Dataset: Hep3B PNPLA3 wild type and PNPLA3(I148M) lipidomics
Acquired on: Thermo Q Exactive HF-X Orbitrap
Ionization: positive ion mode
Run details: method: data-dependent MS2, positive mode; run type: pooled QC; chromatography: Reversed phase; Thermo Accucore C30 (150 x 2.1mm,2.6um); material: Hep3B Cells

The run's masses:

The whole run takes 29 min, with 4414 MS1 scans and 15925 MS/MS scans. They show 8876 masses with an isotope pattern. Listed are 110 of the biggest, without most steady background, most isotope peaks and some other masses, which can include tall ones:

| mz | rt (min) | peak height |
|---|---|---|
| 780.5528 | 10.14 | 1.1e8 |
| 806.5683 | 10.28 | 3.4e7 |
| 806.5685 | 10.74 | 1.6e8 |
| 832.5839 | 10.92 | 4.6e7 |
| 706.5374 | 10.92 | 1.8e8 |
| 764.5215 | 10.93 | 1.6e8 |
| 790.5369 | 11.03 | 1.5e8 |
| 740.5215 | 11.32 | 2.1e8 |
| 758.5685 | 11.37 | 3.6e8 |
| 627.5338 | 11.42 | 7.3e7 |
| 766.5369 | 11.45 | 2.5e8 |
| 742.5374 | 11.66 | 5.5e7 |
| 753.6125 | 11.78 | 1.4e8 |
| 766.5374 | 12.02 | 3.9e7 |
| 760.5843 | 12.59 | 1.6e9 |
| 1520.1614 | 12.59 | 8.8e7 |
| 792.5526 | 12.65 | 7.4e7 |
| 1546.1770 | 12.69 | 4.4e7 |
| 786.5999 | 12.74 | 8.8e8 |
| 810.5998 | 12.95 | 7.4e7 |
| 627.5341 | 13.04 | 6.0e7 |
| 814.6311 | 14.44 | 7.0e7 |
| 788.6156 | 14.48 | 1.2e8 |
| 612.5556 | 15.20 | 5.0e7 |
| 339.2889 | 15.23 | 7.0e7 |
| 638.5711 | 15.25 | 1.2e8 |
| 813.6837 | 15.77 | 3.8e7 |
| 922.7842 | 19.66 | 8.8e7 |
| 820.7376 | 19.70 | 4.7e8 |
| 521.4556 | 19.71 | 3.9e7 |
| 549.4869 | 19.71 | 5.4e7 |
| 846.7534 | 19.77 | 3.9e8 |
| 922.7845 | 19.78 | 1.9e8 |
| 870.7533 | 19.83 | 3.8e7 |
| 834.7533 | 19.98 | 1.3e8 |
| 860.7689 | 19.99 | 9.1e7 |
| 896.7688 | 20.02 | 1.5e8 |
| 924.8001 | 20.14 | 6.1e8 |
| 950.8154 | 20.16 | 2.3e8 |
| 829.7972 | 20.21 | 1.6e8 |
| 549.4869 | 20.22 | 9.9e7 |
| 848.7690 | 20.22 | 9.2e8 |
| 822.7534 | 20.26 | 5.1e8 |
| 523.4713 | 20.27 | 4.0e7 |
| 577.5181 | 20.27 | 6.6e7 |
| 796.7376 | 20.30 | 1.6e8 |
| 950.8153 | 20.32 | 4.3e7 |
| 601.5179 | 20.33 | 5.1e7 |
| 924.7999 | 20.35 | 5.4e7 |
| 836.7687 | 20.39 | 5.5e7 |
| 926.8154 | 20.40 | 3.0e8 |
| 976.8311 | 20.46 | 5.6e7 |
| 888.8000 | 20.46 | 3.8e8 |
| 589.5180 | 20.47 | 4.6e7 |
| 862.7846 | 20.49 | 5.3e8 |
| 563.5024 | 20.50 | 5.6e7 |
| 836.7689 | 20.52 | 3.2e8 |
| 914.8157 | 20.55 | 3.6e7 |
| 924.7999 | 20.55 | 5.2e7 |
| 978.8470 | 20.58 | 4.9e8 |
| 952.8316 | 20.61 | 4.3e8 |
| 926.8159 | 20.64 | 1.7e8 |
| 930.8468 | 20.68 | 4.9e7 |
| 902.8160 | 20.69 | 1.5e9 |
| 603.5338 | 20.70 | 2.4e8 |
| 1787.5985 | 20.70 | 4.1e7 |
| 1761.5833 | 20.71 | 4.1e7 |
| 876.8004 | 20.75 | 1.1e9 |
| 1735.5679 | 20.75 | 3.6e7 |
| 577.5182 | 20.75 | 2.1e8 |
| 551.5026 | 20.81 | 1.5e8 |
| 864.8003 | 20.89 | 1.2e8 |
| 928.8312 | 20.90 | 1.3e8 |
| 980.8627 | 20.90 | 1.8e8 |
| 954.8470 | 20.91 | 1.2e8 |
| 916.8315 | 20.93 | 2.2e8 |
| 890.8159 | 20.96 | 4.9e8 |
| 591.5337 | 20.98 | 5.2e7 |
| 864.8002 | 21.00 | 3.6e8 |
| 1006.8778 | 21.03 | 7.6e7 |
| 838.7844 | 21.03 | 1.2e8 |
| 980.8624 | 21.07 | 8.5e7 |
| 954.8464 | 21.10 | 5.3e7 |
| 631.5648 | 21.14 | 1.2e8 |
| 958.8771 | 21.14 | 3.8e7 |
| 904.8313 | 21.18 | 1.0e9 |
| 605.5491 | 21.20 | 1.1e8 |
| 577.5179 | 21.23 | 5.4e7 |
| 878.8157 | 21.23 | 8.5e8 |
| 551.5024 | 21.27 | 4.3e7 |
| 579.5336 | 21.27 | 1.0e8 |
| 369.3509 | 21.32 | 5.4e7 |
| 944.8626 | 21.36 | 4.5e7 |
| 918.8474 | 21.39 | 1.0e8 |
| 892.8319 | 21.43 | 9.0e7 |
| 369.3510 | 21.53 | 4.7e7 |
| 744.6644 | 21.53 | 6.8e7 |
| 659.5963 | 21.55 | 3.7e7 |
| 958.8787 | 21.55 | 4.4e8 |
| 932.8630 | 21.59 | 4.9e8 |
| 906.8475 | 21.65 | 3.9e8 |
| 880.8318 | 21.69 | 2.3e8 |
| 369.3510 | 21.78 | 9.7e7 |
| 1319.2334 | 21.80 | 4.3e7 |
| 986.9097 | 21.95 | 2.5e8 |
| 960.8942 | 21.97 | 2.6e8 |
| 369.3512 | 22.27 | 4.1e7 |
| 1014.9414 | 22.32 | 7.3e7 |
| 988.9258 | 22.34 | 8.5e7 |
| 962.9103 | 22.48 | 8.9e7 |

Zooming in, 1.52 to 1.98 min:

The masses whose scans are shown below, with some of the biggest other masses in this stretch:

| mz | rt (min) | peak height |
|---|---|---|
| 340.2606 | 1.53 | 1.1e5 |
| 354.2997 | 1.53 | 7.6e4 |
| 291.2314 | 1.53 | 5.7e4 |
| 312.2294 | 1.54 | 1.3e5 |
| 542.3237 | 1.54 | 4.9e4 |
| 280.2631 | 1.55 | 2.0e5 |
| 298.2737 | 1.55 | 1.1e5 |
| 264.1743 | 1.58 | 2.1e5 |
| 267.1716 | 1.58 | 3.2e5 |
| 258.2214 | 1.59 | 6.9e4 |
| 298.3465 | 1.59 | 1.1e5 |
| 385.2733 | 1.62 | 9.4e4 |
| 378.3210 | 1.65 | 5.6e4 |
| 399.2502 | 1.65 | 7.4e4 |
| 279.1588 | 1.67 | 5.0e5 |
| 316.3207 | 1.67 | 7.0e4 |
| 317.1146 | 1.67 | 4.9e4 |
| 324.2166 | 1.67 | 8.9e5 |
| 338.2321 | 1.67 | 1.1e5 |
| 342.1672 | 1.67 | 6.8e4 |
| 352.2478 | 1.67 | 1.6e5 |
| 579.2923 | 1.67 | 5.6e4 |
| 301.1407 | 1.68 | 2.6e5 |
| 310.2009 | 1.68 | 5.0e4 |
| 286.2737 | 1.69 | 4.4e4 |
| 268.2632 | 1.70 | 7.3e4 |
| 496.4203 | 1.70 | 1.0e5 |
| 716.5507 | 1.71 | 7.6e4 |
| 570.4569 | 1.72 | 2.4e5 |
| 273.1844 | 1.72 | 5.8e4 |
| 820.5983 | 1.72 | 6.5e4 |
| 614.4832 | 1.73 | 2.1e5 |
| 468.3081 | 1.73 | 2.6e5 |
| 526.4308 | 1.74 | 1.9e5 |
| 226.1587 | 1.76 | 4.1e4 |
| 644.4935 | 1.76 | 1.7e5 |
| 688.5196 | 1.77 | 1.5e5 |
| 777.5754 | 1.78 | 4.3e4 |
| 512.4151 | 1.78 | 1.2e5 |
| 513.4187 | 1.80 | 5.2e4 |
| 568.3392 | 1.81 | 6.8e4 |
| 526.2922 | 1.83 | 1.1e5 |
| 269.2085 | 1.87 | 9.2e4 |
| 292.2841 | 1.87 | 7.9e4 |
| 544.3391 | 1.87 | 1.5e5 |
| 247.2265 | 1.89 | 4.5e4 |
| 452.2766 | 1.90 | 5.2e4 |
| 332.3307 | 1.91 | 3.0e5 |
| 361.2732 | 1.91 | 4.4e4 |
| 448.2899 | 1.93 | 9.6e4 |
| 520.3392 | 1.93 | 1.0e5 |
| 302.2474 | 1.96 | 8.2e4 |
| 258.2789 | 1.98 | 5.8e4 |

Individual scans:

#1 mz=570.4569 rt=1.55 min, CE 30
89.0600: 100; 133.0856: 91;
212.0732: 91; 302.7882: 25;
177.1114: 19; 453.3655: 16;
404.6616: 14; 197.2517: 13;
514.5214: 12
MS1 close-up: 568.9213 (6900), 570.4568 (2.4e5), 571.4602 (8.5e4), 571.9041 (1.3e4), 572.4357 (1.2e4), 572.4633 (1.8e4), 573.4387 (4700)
Tentative composition C29H64NO9+. This spectrum alone may not be enough to confirm it. Estimated probability 0.73.
Peak assignments:
89.0600 = C4H9O2+
133.0856 = C6H13O3+

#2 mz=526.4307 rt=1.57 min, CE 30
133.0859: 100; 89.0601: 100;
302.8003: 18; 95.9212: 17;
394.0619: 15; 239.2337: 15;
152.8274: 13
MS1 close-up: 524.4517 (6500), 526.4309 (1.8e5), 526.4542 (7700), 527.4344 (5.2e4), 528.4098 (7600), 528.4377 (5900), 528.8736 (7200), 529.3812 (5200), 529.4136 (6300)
Tentative composition C27H60NO8+. Estimated probability 0.55.

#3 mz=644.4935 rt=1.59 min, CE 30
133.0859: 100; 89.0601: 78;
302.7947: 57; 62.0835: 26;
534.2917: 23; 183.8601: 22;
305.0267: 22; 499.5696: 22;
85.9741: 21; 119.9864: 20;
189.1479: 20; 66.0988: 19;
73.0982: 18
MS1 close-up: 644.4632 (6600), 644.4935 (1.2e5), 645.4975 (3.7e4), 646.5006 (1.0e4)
Ion C32H70NO11+, likely [M+NH4]+ of C32H66O11; structure open. Some main peaks are unassigned, so the spectrum may be mixed.

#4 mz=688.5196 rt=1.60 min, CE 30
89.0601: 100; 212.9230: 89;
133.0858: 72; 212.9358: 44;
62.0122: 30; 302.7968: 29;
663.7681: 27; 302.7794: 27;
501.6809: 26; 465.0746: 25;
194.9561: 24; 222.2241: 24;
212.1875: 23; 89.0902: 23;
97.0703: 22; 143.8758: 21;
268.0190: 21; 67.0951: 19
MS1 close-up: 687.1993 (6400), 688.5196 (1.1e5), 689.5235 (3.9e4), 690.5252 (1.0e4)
No confident formula. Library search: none.

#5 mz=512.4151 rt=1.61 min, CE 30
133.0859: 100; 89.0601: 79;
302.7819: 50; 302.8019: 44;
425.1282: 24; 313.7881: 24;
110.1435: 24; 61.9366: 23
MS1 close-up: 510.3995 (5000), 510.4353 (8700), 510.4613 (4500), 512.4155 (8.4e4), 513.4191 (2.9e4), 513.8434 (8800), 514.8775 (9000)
Tentative composition C26H58NO8+. Some main peaks are unassigned, so the spectrum may be mixed.

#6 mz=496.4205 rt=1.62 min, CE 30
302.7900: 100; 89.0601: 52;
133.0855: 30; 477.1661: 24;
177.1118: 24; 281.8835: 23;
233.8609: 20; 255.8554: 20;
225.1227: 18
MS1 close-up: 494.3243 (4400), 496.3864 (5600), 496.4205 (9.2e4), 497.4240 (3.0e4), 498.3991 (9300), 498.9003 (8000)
Tentative composition C26H58NO7+. This spectrum alone may not be enough to confirm it. Some main peaks are unassigned, so the spectrum may be mixed.

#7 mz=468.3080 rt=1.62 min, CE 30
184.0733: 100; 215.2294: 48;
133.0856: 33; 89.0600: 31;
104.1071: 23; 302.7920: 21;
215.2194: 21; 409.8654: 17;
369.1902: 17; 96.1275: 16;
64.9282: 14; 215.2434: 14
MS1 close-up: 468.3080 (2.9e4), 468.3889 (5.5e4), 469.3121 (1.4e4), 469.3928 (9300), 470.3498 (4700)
Composition C22H47NO7P+; not identified further. Estimated probability 0.91.
Peak assignments:
89.0600 = C4H9O2+
104.1071 = C5H14NO+
133.0856 = C6H13O3+
184.0733 = C5H15NO4P+

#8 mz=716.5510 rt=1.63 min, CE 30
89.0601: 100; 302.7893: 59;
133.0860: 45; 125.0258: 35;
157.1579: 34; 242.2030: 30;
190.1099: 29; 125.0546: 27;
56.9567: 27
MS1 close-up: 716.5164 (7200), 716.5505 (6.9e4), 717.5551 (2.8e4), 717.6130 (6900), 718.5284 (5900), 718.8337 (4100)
Tentative composition C36H78NO12+. Estimated probability 0.54.
Peak assignments:
89.0601 = C4H9O2+
133.0860 = C6H13O3+
242.2030 = C18H26+•

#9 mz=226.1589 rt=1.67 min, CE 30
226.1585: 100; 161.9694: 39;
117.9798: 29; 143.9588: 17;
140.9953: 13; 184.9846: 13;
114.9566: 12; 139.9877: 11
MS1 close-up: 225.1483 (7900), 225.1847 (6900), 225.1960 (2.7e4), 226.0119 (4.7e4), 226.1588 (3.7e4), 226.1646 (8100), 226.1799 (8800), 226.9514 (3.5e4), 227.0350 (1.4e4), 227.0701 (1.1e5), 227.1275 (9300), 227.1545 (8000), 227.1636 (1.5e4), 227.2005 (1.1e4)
Likely inorganic or metal-containing ion. Estimated probability 0.80. The spectrum may be mixed.

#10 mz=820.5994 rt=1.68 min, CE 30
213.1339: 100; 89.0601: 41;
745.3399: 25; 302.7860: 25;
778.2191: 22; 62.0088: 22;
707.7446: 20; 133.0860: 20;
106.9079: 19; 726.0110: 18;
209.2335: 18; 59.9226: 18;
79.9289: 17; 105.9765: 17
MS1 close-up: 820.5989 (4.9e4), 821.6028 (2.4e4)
No confident formula. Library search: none.

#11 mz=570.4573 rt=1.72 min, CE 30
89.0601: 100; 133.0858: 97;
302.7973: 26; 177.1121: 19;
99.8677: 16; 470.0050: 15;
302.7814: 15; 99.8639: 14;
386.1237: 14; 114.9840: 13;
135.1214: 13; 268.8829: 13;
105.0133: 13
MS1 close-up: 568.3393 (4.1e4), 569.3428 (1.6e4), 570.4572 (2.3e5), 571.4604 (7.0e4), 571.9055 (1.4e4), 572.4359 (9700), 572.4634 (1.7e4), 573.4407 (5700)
Ion C29H64NO9+, likely [M+NH4]+ of C29H60O9; structure open. A better scan would help confirm this. Estimated probability 0.90.
Chance of each structure for C29H60O9 [M+NH4]+:
CCCCCCCCCCCC(C)OCCOCCOCCOCCOCCOCCOCCOCCO, p=0.23
CCCCCCCCCCCCCOCCOCCOCCOCCOCCOCCOCCOCCO, p=0.13
CCCCCCCCCCC(CC)OCCOCCOCCOCCOCCOCCOCCOCCO (in silico), p=0.03
CCCCCCC(CCCCCC)OCCOCCOCCOCCOCCOCCOCCOCCO (in silico), p=0.03
none of these, p=0.58
Peak assignments:
89.0601 = C4H9O2+
133.0858 = C6H13O3+
177.1121 = C8H17O4+

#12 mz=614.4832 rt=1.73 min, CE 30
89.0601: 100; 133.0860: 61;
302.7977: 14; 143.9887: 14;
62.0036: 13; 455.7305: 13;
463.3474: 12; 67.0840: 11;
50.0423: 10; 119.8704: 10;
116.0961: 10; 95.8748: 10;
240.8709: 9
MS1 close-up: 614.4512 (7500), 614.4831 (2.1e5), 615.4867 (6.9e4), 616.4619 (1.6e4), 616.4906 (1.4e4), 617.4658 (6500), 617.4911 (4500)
Ion C31H68NO10+, likely [M+NH4]+ of C31H64O10; structure open. Estimated probability 0.74.
Chance of each structure for C31H64O10 [M+NH4]+:
CCCCCCCCCCCCCOCCOCCOCCOCCOCCOCCOCCOCCOCCO, p=0.17
none of these, p=0.83
Peak assignments:
89.0601 = C4H9O2+
133.0860 = C6H13O3+

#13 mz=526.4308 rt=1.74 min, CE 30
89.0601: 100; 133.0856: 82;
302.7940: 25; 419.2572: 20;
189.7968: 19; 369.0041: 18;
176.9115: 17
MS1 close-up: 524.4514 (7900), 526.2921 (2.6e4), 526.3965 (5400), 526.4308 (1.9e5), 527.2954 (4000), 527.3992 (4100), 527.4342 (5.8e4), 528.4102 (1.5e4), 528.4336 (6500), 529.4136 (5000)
Tentative composition C27H60NO8+. Estimated probability 0.52.

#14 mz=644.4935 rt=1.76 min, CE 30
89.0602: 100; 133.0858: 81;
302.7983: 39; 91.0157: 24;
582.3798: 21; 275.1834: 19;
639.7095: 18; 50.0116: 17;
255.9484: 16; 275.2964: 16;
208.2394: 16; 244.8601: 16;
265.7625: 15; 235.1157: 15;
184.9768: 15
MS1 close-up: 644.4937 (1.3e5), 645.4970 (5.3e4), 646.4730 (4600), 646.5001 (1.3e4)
Ion C32H70NO11+, likely [M+NH4]+ of C32H66O11; structure open.

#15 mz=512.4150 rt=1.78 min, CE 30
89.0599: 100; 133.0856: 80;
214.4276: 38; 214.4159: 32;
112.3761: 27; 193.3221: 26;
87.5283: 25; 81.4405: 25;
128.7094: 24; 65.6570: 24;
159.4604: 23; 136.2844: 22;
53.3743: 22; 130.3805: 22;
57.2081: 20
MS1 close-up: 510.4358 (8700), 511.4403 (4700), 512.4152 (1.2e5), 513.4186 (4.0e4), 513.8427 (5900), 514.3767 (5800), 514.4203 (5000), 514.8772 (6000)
[M+NH4]+ of C26H54O8; a weak lead is Dodecylheptaglycol, CCCCCCCCCCCCOCCOCCOCCOCCOCCOCCOCCO or something close to it. Some main peaks are unassigned, so the spectrum may be mixed.

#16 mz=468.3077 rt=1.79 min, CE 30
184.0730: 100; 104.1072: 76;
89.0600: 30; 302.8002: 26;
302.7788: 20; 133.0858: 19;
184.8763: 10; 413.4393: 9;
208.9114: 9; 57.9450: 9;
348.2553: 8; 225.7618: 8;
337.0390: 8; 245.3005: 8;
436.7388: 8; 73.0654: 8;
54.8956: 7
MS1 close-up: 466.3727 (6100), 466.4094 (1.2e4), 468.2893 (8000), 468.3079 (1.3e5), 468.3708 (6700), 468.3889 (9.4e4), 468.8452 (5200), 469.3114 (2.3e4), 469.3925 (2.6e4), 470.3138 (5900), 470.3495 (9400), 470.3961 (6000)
[M+H]+ of LPC 14:0, C22H46NO7P (rule-based lipid annotation). The spectrum gives chain length, not branching or attachment site.
Peak assignments:
73.0654 = C4H9O+
89.0600 = C4H9O2+
104.1072 = C5H14NO+
133.0858 = C6H13O3+
184.0730 = C5H15NO4P+

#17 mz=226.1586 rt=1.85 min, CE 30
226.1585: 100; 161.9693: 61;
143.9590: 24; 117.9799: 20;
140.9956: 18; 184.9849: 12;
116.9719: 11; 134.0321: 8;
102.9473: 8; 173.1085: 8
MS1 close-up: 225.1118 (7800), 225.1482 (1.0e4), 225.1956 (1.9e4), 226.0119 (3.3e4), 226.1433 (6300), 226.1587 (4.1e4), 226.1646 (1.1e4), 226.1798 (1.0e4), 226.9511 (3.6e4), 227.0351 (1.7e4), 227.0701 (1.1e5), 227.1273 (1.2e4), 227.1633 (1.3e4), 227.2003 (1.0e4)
Likely inorganic or metal-containing ion. Estimated probability 0.80. The spectrum may be mixed.

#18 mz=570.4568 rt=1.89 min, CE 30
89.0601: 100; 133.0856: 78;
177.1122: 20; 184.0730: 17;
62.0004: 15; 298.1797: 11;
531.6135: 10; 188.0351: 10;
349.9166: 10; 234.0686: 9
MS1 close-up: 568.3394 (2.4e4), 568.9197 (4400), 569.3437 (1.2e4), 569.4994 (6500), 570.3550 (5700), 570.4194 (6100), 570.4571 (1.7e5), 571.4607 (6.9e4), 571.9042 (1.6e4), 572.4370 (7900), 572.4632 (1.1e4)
Ion C29H64NO9+, likely [M+NH4]+ of C29H60O9; structure open. Estimated probability 0.91. Class: Organooxygen compounds.
Chance of each structure for C29H60O9 [M+NH4]+:
CCCCCCCCCCCC(C)OCCOCCOCCOCCOCCOCCOCCOCCO, p=0.26
CCCCCCCCCCCCCOCCOCCOCCOCCOCCOCCOCCOCCO, p=0.14
CCCCCCCCCCC(CC)OCCOCCOCCOCCOCCOCCOCCOCCO (in silico), p=0.04
CCCCCCC(CCCCCC)OCCOCCOCCOCCOCCOCCOCCOCCO (in silico), p=0.03
none of these, p=0.53
Peak assignments:
89.0601 = C4H9O2+
133.0856 = C6H13O3+
177.1122 = C8H17O4+

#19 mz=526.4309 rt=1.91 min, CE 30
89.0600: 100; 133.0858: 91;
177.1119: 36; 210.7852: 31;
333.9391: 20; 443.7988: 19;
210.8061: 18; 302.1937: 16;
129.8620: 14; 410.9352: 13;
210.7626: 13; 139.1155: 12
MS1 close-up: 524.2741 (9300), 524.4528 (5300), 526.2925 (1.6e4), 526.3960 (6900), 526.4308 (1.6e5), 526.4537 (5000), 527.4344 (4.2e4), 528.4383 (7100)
Tentative composition C27H60NO8+. This spectrum alone may not be enough to confirm it. Estimated probability 0.79.
Chance of each structure for C27H56O8 [M+NH4]+:
CCCCCCCCCCCCCOCCOCCOCCOCCOCCOCCOCCO, p=0.13
CC(C)CCCCCCCCCCOCCOCCOCCOCCOCCOCCOCCO, p=0.10
none of these, p=0.77

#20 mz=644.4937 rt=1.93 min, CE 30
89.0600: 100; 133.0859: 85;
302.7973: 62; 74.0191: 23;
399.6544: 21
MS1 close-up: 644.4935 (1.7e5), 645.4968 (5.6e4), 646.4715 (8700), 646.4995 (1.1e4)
[M+NH4]+ of C32H66O11; a weak lead is CCCCCCCCCCCCOCCOCCOCCOCCOCCOCCOCCOCCOCCOCCO or something close to it. Estimated probability 0.52. Class: Organooxygen compounds.
Peak assignments:
89.0600 = C4H9O2+
133.0859 = C6H13O3+

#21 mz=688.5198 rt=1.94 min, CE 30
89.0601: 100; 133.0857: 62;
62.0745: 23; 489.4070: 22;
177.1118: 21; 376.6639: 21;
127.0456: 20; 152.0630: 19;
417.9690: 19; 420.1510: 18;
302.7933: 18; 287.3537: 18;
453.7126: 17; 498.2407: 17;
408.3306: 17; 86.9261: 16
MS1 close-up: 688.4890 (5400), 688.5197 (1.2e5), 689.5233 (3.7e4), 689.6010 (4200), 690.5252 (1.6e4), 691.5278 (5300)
Tentative composition C34H74NO12+.

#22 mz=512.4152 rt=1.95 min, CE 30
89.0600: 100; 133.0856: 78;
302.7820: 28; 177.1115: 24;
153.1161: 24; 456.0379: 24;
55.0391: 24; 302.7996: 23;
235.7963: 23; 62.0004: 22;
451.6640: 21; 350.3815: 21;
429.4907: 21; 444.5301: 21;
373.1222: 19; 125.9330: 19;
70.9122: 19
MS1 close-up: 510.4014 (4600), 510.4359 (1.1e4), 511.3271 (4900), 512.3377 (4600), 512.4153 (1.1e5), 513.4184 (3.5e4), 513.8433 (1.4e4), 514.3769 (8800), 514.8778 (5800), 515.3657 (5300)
Composition C26H58NO8+; not identified further. A better scan would help confirm this.

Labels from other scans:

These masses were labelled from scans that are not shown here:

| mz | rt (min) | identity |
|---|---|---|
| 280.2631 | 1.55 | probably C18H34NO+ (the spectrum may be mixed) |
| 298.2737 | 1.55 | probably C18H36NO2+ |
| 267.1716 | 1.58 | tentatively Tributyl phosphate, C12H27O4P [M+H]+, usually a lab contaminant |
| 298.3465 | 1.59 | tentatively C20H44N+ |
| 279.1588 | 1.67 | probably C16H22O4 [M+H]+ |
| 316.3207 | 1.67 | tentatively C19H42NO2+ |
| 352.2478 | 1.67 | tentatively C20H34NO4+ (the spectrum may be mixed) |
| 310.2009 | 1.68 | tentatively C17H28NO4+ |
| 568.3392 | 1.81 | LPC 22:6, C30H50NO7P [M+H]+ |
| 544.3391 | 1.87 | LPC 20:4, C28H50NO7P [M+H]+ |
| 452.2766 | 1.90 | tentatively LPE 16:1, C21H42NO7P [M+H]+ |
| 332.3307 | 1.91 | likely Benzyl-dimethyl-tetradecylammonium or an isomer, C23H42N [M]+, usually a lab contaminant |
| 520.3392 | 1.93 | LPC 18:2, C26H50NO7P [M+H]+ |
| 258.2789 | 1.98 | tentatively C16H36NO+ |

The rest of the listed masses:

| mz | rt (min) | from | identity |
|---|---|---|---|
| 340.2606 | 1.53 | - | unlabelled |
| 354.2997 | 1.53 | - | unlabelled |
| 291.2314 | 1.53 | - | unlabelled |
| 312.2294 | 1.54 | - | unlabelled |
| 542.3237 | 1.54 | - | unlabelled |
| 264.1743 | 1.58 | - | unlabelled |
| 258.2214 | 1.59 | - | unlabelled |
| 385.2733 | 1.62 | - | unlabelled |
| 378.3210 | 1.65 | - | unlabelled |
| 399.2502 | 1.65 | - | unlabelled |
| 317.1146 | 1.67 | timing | probably [M+K]+ of the molecule that gives 279.1588 (C16H22O4) |
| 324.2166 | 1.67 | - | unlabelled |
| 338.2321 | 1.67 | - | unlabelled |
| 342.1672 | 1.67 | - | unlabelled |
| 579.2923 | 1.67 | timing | probably [2M+Na]+ of the molecule that gives 279.1588 (C16H22O4) |
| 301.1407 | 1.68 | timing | probably [M+Na]+ of the molecule that gives 279.1588 (C16H22O4) |
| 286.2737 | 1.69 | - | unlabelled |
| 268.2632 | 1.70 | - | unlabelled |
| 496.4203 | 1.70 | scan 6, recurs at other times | tentatively C26H58NO7+ (the spectrum may be mixed) (perhaps background, or a peak's tail) |
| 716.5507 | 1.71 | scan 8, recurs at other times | tentatively C36H78NO12+ (perhaps background, or a peak's tail) |
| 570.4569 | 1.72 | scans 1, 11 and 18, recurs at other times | probably C29H60O9 [M+NH4]+ (perhaps background, or a peak's tail) |
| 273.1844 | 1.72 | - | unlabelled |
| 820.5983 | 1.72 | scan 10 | unlabelled |
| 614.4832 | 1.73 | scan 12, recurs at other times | probably C31H64O10 [M+NH4]+ (perhaps background, or a peak's tail) |
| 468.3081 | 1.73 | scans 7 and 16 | LPC 14:0, C22H46NO7P [M+H]+ |
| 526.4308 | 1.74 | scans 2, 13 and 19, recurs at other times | tentatively C27H60NO8+ (perhaps background, or a peak's tail) |
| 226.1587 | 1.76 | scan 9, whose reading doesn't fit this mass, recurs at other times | unlabelled (perhaps background, or a peak's tail) |
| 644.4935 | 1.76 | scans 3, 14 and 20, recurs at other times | tentatively CCCCCCCCCCCCOCCOCCOCCOCCOCCOCCOCCOCCOCCOCCO or an isomer, C32H66O11 [M+NH4]+, usually a lab contaminant (perhaps background, or a peak's tail) |
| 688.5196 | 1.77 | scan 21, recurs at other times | tentatively C34H74NO12+ (perhaps background, or a peak's tail) |
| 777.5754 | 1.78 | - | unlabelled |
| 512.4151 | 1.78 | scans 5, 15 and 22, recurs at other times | tentatively Dodecylheptaglycol or an isomer, C26H54O8 [M+NH4]+ (the spectrum may be mixed), usually a lab contaminant (perhaps background, or a peak's tail) |
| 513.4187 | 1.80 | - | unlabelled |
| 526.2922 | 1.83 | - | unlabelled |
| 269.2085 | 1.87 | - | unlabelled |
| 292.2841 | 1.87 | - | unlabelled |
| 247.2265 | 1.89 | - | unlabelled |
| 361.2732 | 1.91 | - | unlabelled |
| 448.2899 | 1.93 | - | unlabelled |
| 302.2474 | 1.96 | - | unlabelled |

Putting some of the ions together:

- At 1.67 min, 4 masses probably come from one molecule, C16H22O4: 279.1588 [M+H]+, 301.1407 [M+Na]+, 317.1146 [M+K]+ and 579.2923 [2M+Na]+.